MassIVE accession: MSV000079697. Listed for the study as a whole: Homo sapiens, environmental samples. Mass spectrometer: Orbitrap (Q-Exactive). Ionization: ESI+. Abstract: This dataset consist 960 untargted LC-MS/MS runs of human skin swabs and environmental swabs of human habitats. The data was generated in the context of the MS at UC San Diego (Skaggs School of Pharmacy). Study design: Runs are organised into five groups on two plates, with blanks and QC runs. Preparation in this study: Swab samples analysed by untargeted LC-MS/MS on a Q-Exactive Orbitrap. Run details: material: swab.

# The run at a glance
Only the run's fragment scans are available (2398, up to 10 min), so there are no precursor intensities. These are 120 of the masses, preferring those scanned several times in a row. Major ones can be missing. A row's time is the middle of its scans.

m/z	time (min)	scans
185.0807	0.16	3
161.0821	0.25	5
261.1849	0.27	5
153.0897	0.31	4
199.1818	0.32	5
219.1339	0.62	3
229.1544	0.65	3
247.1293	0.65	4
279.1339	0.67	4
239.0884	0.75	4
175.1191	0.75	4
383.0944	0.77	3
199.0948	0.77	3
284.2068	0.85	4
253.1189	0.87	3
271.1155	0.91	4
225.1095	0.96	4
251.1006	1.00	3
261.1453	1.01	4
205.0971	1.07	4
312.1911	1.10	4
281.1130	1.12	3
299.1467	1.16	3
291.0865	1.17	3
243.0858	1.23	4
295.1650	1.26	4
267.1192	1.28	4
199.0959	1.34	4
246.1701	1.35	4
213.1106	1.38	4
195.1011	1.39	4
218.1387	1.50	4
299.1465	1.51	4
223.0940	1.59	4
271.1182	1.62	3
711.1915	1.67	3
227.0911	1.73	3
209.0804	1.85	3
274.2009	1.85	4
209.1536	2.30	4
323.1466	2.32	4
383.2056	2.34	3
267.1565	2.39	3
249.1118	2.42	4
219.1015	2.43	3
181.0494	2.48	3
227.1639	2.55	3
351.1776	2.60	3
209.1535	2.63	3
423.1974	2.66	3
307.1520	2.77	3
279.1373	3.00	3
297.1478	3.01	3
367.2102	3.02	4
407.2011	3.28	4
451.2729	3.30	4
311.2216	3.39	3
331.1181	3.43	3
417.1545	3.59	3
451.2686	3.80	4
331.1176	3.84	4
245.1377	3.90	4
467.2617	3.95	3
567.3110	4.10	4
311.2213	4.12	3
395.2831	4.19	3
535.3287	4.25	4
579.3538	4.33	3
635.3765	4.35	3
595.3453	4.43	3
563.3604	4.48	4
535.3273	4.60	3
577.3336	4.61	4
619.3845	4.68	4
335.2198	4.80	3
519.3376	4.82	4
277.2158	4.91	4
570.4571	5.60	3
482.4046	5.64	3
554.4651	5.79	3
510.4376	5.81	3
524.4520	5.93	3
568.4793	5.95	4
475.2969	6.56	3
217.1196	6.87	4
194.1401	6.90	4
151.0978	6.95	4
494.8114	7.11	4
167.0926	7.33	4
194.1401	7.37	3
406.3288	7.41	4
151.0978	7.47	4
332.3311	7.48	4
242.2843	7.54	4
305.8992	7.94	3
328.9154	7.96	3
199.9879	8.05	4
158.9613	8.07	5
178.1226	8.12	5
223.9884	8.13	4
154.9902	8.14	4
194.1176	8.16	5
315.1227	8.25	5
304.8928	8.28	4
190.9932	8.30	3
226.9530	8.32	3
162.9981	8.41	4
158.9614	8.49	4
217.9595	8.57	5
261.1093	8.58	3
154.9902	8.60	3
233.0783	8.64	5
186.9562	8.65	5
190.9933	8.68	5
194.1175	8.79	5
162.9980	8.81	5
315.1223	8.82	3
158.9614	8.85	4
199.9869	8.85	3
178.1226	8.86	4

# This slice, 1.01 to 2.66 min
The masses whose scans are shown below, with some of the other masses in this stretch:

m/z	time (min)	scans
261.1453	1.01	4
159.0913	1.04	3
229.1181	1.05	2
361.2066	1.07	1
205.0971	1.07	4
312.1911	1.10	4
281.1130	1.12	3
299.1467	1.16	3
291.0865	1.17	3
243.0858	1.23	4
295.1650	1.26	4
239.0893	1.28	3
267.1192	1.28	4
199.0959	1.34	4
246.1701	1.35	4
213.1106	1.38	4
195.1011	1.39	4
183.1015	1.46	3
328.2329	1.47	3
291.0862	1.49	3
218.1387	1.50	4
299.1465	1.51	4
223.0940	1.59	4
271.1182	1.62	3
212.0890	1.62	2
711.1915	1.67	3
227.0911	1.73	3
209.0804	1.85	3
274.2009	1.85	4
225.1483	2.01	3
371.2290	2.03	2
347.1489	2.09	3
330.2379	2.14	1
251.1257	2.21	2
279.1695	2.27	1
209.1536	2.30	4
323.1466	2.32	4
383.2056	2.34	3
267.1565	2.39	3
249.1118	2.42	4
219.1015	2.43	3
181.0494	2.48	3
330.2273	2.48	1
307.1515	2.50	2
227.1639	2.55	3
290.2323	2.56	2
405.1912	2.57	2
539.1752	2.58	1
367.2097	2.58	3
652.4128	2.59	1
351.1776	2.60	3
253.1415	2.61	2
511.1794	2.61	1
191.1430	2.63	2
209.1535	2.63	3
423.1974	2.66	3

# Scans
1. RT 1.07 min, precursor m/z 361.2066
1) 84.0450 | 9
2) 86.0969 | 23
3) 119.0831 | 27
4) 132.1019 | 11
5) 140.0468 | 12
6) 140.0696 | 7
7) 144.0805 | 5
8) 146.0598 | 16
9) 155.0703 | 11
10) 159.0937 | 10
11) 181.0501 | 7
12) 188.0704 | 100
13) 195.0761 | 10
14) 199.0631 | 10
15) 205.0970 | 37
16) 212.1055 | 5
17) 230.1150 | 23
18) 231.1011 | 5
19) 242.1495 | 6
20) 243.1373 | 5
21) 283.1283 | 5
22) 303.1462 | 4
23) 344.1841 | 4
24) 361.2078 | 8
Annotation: Likely formula C15H28N4O6 ([M+H]+, ion C15H29N4O6+).
Annotated peaks: 84.0450: C4H6NO+ | 86.0969: C5H12N+ | 132.1019: C6H14NO2+ | 140.0468: C7H8O3+• | 144.0805: C10H10N+ | 146.0598: C9H8NO+ | 155.0703: C8H11O3+ | 188.0704: C11H10NO2+ | 195.0761: C9H11N2O3+ | 199.0631: C12H9NO2+• | 242.1495: C11H20N3O3+ (C4H9NO3 lost) | 283.1283: C13H19N2O5+ | 361.2078: C15H29N4O6+ precursor

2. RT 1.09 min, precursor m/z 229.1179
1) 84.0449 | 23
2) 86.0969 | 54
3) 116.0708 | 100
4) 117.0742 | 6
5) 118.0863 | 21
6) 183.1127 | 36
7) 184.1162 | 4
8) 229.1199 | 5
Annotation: Likely formula C10H16N2O4 ([M+H]+, ion C10H17N2O4+).
Annotated peaks: 84.0449: C4H6NO+ (C6H11NO3 lost) | 86.0969: C5H12N+ (C5H5NO4 lost) | 116.0708: C5H10NO2+ (C5H7NO2 lost) | 118.0863: C5H12NO2+ (C5H5NO2 lost) | 183.1127: C9H15N2O2+ (CH2O2 lost) | 229.1199: C10H17N2O4+ precursor
Chance of each structure for C10H16N2O4 [M+H]+: Pyroglutamylvaline, CC(C)C(NC(=O)C1CCC(=O)N1)C(=O)O, p=0.24 | Hydroxyprolyl-Proline, O=C(O)C1CCCN1C(=O)C1CC(O)CN1, p=0.03 | CC(C)C(N)C(=O)N1C(=O)CCC1C(=O)O, p=0.03 | something else, p=0.70

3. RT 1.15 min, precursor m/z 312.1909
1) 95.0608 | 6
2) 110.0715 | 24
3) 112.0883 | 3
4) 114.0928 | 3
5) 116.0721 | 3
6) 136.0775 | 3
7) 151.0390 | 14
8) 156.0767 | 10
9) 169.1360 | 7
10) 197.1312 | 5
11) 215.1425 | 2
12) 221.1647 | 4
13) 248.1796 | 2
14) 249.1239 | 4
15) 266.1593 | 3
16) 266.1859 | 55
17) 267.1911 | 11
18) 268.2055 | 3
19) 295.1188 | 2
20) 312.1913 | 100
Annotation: Likely formula C15H25N3O4 ([M+H]+, ion C15H26N3O4+).
Annotated peaks: 95.0608: C5H7N2+ | 110.0715: C5H8N3+ | 151.0390: C8H7O3+ (C7H19N3O lost) | 156.0767: C6H10N3O2+ (C9H16O2 lost) | 221.1647: C13H21N2O+ (C2H5NO3 lost) | 249.1239: C13H17N2O3+ | 266.1859: C14H24N3O2+ (CH2O2 lost) | 312.1913: C15H26N3O4+ precursor
Chance of each structure for C15H25N3O4 [M+H]+: O=C(CCCCCCCCO)NC(Cc1cnc[nH]1)C(=O)O (in silico), p=0.09 | CCCCCC1OC(O)CC1n1cnc(CC(N)C(=O)O)c1, p=0.09 | CC(O)CCCCCCC(=O)NC(Cc1cnc[nH]1)C(=O)O (in silico), p=0.03 | something else, p=0.79

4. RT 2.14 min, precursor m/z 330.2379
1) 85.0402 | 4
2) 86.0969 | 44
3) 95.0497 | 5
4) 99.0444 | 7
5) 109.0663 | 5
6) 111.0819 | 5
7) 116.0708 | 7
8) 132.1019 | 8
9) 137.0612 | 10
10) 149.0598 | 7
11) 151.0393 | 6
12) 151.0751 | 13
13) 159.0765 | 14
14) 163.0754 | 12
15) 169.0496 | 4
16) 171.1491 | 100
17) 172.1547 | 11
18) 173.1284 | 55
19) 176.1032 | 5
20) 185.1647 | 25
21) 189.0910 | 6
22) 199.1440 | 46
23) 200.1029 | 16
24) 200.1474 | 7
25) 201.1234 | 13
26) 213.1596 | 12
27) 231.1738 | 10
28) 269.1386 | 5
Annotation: Likely formula C16H31N3O4 ([M+H]+, ion C16H32N3O4+).
Annotated peaks: 85.0402: C3H5N2O+ | 86.0969: C5H12N+ | 95.0497: C6H7O+ | 99.0444: C5H7O2+ | 116.0708: C5H10NO2+ | 132.1019: C6H14NO2+ (C10H18N2O2 lost) | 149.0598: C9H9O2+ | 151.0393: C8H7O3+ | 151.0751: C9H11O2+ | 159.0765: C6H11N2O3+ (C10H21NO lost) | 163.0754: C10H11O2+ | 169.0496: C8H9O4+ | 171.1491: C9H19N2O+ (C7H13NO3 lost) | 173.1284: C8H17N2O2+ (C8H15NO2 lost) | 176.1032: C6H14N3O3+ (C10H18O lost) | 185.1647: C10H21N2O+ (C6H11NO3 lost) | 199.1440: C10H19N2O2+ (C6H13NO2 lost) | 200.1029: C8H14N3O3+ (C8H18O lost) | 201.1234: C9H17N2O3+ (C7H15NO lost) | 213.1596: C11H21N2O2+ (C5H11NO2 lost) | 231.1738: C14H21N3+•

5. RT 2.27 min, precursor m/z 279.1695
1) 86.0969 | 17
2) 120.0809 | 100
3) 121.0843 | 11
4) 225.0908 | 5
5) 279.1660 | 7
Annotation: Neutral formula C15H22N2O3 ([M+H]+); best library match H-Phe-Leu-OH, SMILES CC(C)CC(NC(=O)C(N)Cc1ccccc1)C(=O)O. Could also be Phenylalanylisoleucine (CCC(C)C(NC(=O)C(N)Cc1ccccc1)C(=O)O).
Annotated peaks: 86.0969: C5H12N+ (C10H11NO3 lost) | 120.0809: C8H10N+ (C7H13NO3 lost)

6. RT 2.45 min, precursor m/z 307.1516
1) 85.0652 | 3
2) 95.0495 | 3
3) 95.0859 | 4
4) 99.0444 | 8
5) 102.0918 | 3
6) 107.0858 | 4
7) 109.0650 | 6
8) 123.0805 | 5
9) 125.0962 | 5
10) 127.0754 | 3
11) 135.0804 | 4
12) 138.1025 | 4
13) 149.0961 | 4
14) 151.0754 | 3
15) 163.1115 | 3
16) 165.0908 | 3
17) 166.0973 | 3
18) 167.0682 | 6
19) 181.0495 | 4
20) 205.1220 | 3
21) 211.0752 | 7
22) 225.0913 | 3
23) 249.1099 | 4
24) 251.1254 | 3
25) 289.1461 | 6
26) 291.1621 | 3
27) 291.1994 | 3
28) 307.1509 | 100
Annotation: Likely formula C15H24O5 ([M+Na]+, ion C15H24NaO5+).
Annotated peaks: 85.0652: C5H9O+ | 95.0495: C6H7O+ | 95.0859: C7H11+ | 99.0444: C5H7O2+ | 107.0858: C8H11+ | 109.0650: C7H9O+ (C8H15NaO4 lost) | 127.0754: C7H11O2+ (C8H13NaO3 lost) | 135.0804: C9H11O+ (C6H13NaO4 lost) | 149.0961: C10H13O+ (C5H11NaO4 lost) | 151.0754: C9H11O2+ (C6H13NaO3 lost) | 163.1115: C11H15O+ (C4H9NaO4 lost) | 165.0908: C10H13O2+ (C5H11NaO3 lost) | 167.0682: C7H12NaO3+ (C8H12O2 lost) | 181.0495: C9H9O4+ | 205.1220: C13H17O2+ | 249.1099: C12H18NaO4+ (C3H6O lost) | 251.1254: C12H20NaO4+ (C3H4O lost) | 307.1509: C15H24NaO5+ precursor

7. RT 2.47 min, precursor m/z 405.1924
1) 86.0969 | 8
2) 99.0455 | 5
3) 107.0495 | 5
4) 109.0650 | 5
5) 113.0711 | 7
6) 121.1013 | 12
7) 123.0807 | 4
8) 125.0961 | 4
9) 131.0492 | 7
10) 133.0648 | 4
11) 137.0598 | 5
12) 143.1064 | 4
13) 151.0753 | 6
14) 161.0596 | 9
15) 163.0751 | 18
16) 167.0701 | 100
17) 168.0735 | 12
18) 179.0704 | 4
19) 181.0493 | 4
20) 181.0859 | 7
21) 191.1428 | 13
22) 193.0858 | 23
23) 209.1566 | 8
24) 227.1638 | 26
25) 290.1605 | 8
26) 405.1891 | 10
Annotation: Ion formula probably C22H29O7+. This scan alone may not settle the call.
Annotated peaks: 107.0495: C7H7O+ | 109.0650: C7H9O+ | 121.1013: C9H13+ | 131.0492: C9H7O+ | 133.0648: C9H9O+ | 137.0598: C8H9O2+ | 143.1064: C8H15O2+ | 151.0753: C9H11O2+ | 161.0596: C10H9O2+ | 163.0751: C10H11O2+ | 167.0701: C9H11O3+ | 179.0704: C10H11O3+ | 181.0493: C9H9O4+ | 181.0859: C10H13O3+ | 191.1428: C13H19O+ | 193.0858: C11H13O3+ | 227.1638: C13H23O3+ (C9H6O4 lost) | 405.1891: C22H29O7+ precursor

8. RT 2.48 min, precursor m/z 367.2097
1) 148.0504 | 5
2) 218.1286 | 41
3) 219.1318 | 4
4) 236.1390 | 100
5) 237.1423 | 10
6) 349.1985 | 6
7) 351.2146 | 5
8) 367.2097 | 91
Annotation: Tentatively delta14-9-PhytoF, CCC(O)C=CC(O)C1CC(O)C(CCCCCCCC(=O)O)O1 or a related isomer (C18H32O6, [M+Na]+). This scan alone may not settle the call.
Annotated peaks: 349.1985: C18H30NaO5+ (H2O lost) | 367.2097: C18H32NaO6+ precursor
Chance of each structure for C18H32O6 [M+Na]+: delta14-9-PhytoF, CCC(O)C=CC(O)C1CC(O)C(CCCCCCCC(=O)O)O1, p=0.12 | delta10-13-PhytoF, CCC1OC(C(O)C=CC(O)CCCCCCCC(=O)O)CC1O, p=0.05 | delta14-10-PhytoF, CCC(O)C=CC1OC(C(O)CCCCCCCC(=O)O)CC1O, p=0.05 | FA 18:2+4O, CCC(O)C1CC(O)C(C=CC(O)CCCCCCCC(=O)O)O1, p=0.05 | CCC(O)C1CC(O)C(CC=CCC(O)CCCCCC(=O)O)O1, p=0.04 | something else, p=0.69

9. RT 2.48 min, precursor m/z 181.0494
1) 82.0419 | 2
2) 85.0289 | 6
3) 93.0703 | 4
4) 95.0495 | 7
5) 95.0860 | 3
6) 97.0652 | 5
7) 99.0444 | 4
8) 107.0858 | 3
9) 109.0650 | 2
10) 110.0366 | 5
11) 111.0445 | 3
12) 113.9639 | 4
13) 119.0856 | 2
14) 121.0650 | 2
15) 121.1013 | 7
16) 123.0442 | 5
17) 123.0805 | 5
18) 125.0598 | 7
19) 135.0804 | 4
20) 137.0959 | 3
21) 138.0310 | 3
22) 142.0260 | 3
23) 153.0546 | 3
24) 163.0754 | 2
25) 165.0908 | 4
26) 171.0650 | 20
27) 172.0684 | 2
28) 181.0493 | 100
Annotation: Ion formula C9H9O4+; adduct and structure open.

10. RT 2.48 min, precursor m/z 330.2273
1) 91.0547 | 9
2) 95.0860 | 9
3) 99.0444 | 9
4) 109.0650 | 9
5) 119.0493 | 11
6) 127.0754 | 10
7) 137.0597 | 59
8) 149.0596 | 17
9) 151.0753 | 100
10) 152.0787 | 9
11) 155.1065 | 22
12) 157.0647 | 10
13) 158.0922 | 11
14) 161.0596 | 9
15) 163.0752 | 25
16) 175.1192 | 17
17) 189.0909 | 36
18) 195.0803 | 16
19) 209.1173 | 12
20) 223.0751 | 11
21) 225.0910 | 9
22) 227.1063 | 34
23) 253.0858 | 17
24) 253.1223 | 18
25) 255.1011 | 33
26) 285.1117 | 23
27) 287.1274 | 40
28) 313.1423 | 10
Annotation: Ion formula probably C17H32NO5+.

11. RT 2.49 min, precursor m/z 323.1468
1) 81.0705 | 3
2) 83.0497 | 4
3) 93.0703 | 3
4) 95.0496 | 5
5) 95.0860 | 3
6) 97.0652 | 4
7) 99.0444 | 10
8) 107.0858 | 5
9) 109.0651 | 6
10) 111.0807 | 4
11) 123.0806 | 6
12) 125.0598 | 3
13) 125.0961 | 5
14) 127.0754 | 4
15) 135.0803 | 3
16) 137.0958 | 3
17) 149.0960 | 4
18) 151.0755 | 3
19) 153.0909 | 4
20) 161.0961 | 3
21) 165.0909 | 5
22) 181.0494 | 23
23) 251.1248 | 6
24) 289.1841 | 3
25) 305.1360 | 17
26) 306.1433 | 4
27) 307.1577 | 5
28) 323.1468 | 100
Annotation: Ion formula probably C15H24NaO6+. This scan alone may not settle the call.
Annotated peaks: 81.0705: C6H9+ | 83.0497: C5H7O+ | 93.0703: C7H9+ | 95.0496: C6H7O+ | 95.0860: C7H11+ | 97.0652: C6H9O+ | 99.0444: C5H7O2+ | 107.0858: C8H11+ | 109.0651: C7H9O+ | 111.0807: C7H11O+ | 125.0598: C7H9O2+ (C8H15NaO4 lost) | 127.0754: C7H11O2+ (C8H13NaO4 lost) | 135.0803: C9H11O+ (C6H13NaO5 lost) | 137.0958: C9H13O+ (C6H11NaO5 lost) | 149.0960: C10H13O+ (C5H11NaO5 lost) | 151.0755: C9H11O2+ (C6H13NaO4 lost) | 153.0909: C9H13O2+ (C6H11NaO4 lost) | 161.0961: C11H13O+ | 165.0909: C10H13O2+ (C5H11NaO4 lost) | 181.0494: C9H9O4+ | 251.1248: C12H20NaO4+ (C3H4O2 lost) | 305.1360: C15H22NaO5+ (H2O lost) | 306.1433: C15H23NaO5+• | 323.1468: C15H24NaO6+ precursor

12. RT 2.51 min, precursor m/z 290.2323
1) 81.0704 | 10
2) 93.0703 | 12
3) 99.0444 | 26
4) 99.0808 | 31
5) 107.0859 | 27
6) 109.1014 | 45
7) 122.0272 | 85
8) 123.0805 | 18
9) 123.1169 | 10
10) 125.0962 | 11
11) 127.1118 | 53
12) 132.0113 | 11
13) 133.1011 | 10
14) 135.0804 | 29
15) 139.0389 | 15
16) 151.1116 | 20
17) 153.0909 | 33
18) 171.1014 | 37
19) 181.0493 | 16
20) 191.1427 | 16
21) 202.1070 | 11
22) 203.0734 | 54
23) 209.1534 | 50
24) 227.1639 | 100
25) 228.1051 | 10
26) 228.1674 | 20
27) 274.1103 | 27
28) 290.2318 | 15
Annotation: Likely formula C15H28O4 ([M+NH4]+, ion C15H32NO4+).
Annotated peaks: 81.0704: C6H9+ | 93.0703: C7H9+ | 99.0444: C5H7O2+ | 99.0808: C6H11O+ (C9H21NO3 lost) | 107.0859: C8H11+ | 109.1014: C8H13+ | 123.1169: C9H15+ | 127.1118: C8H15O+ (C7H17NO3 lost) | 133.1011: C10H13+ | 135.0804: C9H11O+ | 151.1116: C10H15O+ | 153.0909: C9H13O2+ | 191.1427: C13H19O+ | 209.1534: C13H21O2+ | 227.1639: C13H23O3+ | 290.2318: C15H32NO4+ precursor

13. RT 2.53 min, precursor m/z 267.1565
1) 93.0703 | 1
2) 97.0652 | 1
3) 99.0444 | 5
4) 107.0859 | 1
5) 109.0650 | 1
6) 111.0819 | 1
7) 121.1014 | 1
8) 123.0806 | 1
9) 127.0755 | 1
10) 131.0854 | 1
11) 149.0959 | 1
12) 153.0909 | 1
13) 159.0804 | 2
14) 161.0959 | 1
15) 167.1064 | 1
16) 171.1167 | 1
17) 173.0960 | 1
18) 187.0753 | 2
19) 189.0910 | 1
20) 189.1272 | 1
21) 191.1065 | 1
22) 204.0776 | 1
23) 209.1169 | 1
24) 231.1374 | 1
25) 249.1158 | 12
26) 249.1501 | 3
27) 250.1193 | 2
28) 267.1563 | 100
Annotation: Ion formula C13H24NaO4+; adduct and structure open. This ion alone may not settle the call.

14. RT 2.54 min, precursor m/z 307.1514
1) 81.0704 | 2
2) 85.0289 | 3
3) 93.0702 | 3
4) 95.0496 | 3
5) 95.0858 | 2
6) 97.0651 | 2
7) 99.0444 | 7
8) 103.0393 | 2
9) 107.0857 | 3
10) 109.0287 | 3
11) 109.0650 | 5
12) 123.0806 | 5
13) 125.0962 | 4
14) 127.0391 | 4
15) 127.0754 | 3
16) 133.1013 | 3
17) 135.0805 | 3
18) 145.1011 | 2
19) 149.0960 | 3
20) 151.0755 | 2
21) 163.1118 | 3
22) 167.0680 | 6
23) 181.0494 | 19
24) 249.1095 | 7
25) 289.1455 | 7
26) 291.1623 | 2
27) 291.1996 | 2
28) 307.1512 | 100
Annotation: Likely formula C15H24O5 ([M+Na]+, ion C15H24NaO5+).
Annotated peaks: 81.0704: C6H9+ | 85.0289: C4H5O2+ | 93.0702: C7H9+ | 95.0496: C6H7O+ | 95.0858: C7H11+ | 97.0651: C6H9O+ | 99.0444: C5H7O2+ | 103.0393: C4H7O3+ | 107.0857: C8H11+ | 109.0287: C6H5O2+ (C9H19NaO3 lost) | 109.0650: C7H9O+ (C8H15NaO4 lost) | 127.0391: C6H7O3+ (C9H17NaO2 lost) | 127.0754: C7H11O2+ (C8H13NaO3 lost) | 133.1013: C10H13+ (C5H11NaO5 lost) | 135.0805: C9H11O+ (C6H13NaO4 lost) | 145.1011: C11H13+ | 149.0960: C10H13O+ (C5H11NaO4 lost) | 151.0755: C9H11O2+ (C6H13NaO3 lost) | 163.1118: C11H15O+ (C4H9NaO4 lost) | 167.0680: C7H12NaO3+ (C8H12O2 lost) | 181.0494: C9H9O4+ | 249.1095: C12H18NaO4+ (C3H6O lost) | 307.1512: C15H24NaO5+ precursor

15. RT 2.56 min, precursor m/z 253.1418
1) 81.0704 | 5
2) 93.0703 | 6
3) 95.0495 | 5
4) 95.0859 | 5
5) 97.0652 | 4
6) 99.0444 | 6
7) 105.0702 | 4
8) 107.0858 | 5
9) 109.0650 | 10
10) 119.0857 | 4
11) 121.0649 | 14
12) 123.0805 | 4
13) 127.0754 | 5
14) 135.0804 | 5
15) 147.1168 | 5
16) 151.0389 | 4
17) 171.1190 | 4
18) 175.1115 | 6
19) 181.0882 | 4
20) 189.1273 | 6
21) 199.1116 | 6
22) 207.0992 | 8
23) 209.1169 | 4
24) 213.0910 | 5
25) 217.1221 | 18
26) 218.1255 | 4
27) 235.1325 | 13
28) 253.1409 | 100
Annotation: Mass differences fit H2O to 235.1325, 2 H2O to 217.1221, 3 H2O to 199.1116, CH2O2 + H2O to 189.1273. Formula candidates: C14H21O4+, score 0.85. The first would be C14H20O4 as [M+H]+. Under C14H21O4+: assigned product ions: 235.1325 C14H19O3+, 217.1221 C14H17O2+, 209.1169 C12H17O3+, 199.1116 C14H15O+, 189.1273 C13H17O+, 175.1115 C12H15O+, 151.0389 C8H7O3+, 147.1168 C11H15+, 135.0804 C9H11O+, 127.0754 C7H11O2+, 121.0649 C8H9O+, 119.0857 C9H11+, 109.0650 C7H9O+, 107.0858 C8H11+, 105.0702 C8H9+, 99.0444 C5H7O2+, 97.0652 C6H9O+, 95.0859 C7H11+, 95.0495 C6H7O+, 93.0703 C7H9+, 81.0704 C6H9+. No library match. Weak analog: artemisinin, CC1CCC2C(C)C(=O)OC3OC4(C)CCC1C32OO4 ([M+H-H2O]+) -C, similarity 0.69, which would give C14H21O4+.

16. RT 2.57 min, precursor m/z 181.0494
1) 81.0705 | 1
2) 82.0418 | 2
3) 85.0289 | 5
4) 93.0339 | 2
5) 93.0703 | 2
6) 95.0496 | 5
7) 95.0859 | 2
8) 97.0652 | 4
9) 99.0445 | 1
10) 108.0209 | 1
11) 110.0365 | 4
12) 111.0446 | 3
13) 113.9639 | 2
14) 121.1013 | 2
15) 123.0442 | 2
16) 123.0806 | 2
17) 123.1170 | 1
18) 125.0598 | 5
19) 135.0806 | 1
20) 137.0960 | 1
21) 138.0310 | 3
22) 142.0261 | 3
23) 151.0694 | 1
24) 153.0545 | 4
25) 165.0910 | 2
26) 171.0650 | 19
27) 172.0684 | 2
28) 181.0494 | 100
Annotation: Tentatively Syringic acid, COc1cc(C(=O)O)cc(OC)c1O (C9H10O5, [M+H-H2O]+).
Annotated peaks: 81.0705: C6H9+ (C3O4 lost) | 85.0289: C4H5O2+ (C5H4O2 lost) | 93.0339: C6H5O+ (C3H4O3 lost) | 93.0703: C7H9+ (C2O4 lost) | 95.0496: C6H7O+ (C3H2O3 lost) | 97.0652: C6H9O+ (C3O3 lost) | 99.0445: C5H7O2+ (C4H2O2 lost) | 110.0365: C6H6O2+• | 111.0446: C6H7O2+ (C3H2O2 lost) | 123.0442: C7H7O2+ (C2H2O2 lost) | 125.0598: C7H9O2+ (C2O2 lost) | 138.0310: C7H6O3+• | 142.0261: C6H6O4+• | 153.0545: C8H9O3+ (CO lost) | 181.0494: C9H9O4+ precursor
Chance of each structure for C9H10O5 [M+H-H2O]+: Syringic acid, COc1cc(C(=O)O)cc(OC)c1O, p=0.57 | 3-Hydroxy-4,5-dimethoxybenzoic acid, COc1cc(C(=O)O)cc(O)c1OC, p=0.04 | something else, p=0.39

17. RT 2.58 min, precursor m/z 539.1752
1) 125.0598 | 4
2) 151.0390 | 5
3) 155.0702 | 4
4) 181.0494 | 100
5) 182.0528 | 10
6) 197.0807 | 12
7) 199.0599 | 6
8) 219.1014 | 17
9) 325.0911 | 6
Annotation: Likely formula C25H30O13 ([M+H]+, ion C25H31O13+).
Annotated peaks: 125.0598: C7H9O2+ | 151.0390: C8H7O3+ | 155.0702: C8H11O3+ | 181.0494: C9H9O4+ | 197.0807: C10H13O4+ | 199.0599: C9H11O5+ | 219.1014: C13H15O3+ | 325.0911: C15H17O8+
Chance of each structure for C25H30O13 [M+H]+: COc1cc(C(=O)CCO)ccc1OC1OC(COC(=O)c2cc(OC)c(O)c(OC)c2)C(O)C(O)C1O (in silico), p=0.09 | COc1cc(C(=O)CCOC2OC(COC(=O)c3cc(OC)c(O)c(OC)c3)C(O)C(O)C2O)ccc1O (in silico), p=0.03 | something else, p=0.88

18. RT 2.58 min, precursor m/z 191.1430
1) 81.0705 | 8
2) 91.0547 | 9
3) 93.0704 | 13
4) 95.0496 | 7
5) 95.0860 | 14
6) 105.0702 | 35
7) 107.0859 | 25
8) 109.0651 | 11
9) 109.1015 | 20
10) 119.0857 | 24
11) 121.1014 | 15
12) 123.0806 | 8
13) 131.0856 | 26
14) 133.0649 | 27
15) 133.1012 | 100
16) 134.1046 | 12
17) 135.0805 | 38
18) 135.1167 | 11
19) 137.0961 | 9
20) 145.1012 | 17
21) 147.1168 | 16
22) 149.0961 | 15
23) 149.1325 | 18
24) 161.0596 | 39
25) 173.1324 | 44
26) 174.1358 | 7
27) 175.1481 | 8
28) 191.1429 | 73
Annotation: Ion formula C13H19O+; adduct and structure open.
Annotated peaks: 81.0705: C6H9+ (C7H10O lost) | 91.0547: C7H7+ (C6H12O lost) | 93.0704: C7H9+ (C6H10O lost) | 95.0496: C6H7O+ (C7H12 lost) | 95.0860: C7H11+ (C6H8O lost) | 105.0702: C8H9+ (C5H10O lost) | 107.0859: C8H11+ (C5H8O lost) | 109.0651: C7H9O+ (C6H10 lost) | 109.1015: C8H13+ (C5H6O lost) | 119.0857: C9H11+ (C4H8O lost) | 121.1014: C9H13+ (C4H6O lost) | 131.0856: C10H11+ (C3H8O lost) | 133.0649: C9H9O+ (C4H10 lost) | 133.1012: C10H13+ (C3H6O lost) | 135.0805: C9H11O+ (C4H8 lost) | 135.1167: C10H15+ (C3H4O lost) | 137.0961: C9H13O+ (C4H6 lost) | 145.1012: C11H13+ (C2H6O lost) | 147.1168: C11H15+ (C2H4O lost) | 149.0961: C10H13O+ (C3H6 lost) | 149.1325: C11H17+ (C2H2O lost) | 173.1324: C13H17+ (H2O lost) | 191.1429: C13H19O+ precursor
Chance of each structure for C13H18O [M+H]+: 4-(2,6,6-trimethylcyclohex-2-en-1-ylidene)but-3-en-2-one, CC(=O)C=C=C1C(C)=CCCC1(C)C, p=0.11 | 4-(2,4,4-trimethylcyclohexa-1,5-dien-1-yl)but-3-en-2-one, CC(=O)C=CC1=C(C)CC(C)(C)C=C1, p=0.04 | something else, p=0.85

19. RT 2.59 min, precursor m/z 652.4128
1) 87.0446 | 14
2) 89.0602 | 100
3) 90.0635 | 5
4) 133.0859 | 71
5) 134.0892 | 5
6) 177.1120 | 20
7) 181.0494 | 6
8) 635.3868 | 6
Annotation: [M+NH4]+ of C28H58O15. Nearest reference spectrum HO-PEG14-OH, OCCOCCOCCOCCOCCOCCOCCOCCOCCOCCOCCOCCOCCOCCO; the fit is partial, so an isomer is as likely.
Annotated peaks: 87.0446: C4H7O2+ | 89.0602: C4H9O2+ | 133.0859: C6H13O3+ | 177.1120: C8H17O4+ | 635.3868: C28H59O15+ (NH3 lost)

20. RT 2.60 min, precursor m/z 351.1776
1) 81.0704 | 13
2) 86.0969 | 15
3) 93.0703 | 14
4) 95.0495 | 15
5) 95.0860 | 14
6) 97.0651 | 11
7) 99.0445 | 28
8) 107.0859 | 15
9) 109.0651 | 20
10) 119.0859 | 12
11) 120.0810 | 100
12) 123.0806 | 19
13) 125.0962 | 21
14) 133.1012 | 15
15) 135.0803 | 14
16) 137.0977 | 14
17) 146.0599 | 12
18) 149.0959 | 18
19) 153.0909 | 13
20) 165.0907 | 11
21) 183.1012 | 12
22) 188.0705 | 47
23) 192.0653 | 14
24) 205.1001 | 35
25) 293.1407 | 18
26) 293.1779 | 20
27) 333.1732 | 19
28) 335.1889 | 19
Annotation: By mass alone: 133.1012 C10H13+, 120.0810 C8H10N+, 119.0859 C9H11+, 109.0651 C7H9O+, 107.0859 C8H11+, 99.0445 C5H7O2+, 97.0651 C6H9O+, 95.0860 C7H11+, 95.0495 C6H7O+, 93.0703 C7H9+, 86.0969 C5H12N+, 81.0704 C6H9+. No formula scored well. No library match.

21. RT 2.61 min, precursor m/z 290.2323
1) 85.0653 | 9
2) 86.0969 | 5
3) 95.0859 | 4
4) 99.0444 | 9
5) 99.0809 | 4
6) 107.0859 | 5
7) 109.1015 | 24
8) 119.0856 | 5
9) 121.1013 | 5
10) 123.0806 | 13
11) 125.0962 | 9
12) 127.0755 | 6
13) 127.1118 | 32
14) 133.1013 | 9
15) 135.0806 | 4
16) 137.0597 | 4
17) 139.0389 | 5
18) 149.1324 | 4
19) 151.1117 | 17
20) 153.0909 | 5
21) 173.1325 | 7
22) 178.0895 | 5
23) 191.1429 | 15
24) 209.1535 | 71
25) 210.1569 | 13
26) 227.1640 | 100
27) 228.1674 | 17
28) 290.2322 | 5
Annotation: Likely formula C15H28O4 ([M+NH4]+, ion C15H32NO4+).
Annotated peaks: 85.0653: C5H9O+ | 95.0859: C7H11+ | 99.0444: C5H7O2+ | 99.0809: C6H11O+ (C9H21NO3 lost) | 107.0859: C8H11+ | 109.1015: C8H13+ | 119.0856: C9H11+ | 121.1013: C9H13+ | 127.0755: C7H11O2+ | 127.1118: C8H15O+ (C7H17NO3 lost) | 133.1013: C10H13+ | 135.0806: C9H11O+ | 137.0597: C8H9O2+ | 149.1324: C11H17+ | 151.1117: C10H15O+ | 153.0909: C9H13O2+ | 173.1325: C13H17+ | 191.1429: C13H19O+ | 209.1535: C13H21O2+ | 227.1640: C13H23O3+ | 290.2322: C15H32NO4+ precursor

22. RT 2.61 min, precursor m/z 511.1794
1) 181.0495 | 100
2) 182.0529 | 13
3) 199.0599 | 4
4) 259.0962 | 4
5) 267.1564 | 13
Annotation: Ion formula C24H31O12+; adduct and structure open.
Annotated peaks: 181.0495: C9H9O4+ | 199.0599: C9H11O5+ | 259.0962: C15H15O4+

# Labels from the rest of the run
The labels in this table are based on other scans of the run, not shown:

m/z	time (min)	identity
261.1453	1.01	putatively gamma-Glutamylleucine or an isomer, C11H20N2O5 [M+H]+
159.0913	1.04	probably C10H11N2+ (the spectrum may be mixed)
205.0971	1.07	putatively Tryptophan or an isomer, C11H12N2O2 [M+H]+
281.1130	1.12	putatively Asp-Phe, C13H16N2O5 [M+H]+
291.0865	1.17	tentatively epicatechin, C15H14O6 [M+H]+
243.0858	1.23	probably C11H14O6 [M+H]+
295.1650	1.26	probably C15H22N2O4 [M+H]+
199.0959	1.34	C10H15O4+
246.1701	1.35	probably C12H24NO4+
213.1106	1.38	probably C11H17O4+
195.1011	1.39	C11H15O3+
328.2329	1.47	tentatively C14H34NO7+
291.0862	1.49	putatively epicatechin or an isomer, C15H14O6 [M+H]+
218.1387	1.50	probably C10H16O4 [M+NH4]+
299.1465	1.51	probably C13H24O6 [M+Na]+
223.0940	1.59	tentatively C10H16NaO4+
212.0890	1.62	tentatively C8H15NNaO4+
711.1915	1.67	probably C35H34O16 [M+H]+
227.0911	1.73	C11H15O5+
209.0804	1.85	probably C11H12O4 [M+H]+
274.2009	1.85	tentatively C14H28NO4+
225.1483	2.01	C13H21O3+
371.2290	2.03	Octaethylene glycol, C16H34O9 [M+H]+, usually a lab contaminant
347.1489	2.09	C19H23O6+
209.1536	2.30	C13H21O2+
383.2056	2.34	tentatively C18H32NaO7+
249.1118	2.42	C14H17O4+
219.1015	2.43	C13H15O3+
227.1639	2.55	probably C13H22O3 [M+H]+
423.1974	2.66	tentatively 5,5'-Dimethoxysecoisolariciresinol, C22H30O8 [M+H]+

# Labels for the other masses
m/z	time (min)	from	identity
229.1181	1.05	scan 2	probably C10H16N2O4 [M+H]+
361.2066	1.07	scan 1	probably C15H28N4O6 [M+H]+
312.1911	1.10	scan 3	probably C15H25N3O4 [M+H]+
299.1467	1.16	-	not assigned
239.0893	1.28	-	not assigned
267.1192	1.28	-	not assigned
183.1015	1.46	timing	probably [M+H-H2O]+ of the molecule that gives 218.1387 (C10H16O4)
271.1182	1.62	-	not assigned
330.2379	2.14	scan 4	probably C16H31N3O4 [M+H]+
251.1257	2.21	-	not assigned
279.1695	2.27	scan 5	putatively H-Phe-Leu-OH or an isomer, C15H22N2O3 [M+H]+
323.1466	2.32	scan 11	tentatively C15H24NaO6+
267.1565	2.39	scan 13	probably C13H24NaO4+
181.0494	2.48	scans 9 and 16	tentatively Syringic acid, C9H10O5 [M+H-H2O]+
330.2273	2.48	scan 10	tentatively C17H32NO5+
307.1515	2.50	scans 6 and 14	probably C15H24O5 [M+Na]+
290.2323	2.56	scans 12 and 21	probably C15H28O4 [M+NH4]+
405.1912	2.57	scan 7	tentatively C22H29O7+
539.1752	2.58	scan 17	probably C25H30O13 [M+H]+
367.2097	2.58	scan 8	tentatively delta14-9-PhytoF or an isomer, C18H32O6 [M+Na]+
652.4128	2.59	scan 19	tentatively HO-PEG14-OH or an isomer, C28H58O15 [M+NH4]+, usually a lab contaminant
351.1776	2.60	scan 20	not assigned
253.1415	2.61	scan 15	not assigned
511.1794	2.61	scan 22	C24H31O12+
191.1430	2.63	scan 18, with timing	probably [M+H-2H2O]+ of the molecule that gives 227.1639 (C13H22O3)
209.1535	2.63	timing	probably [M+H-H2O]+ of the molecule that gives 227.1639 (C13H22O3)

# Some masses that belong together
- At 1.50 min, 2 masses probably come from one molecule, C10H16O4: 218.1387 [M+NH4]+ and 183.1015 [M+H-H2O]+.
- At 2.55 min, 3 masses probably come from one molecule, C13H22O3: 227.1639 [M+H]+, 209.1535 [M+H-H2O]+ and 191.1430 [M+H-2H2O]+.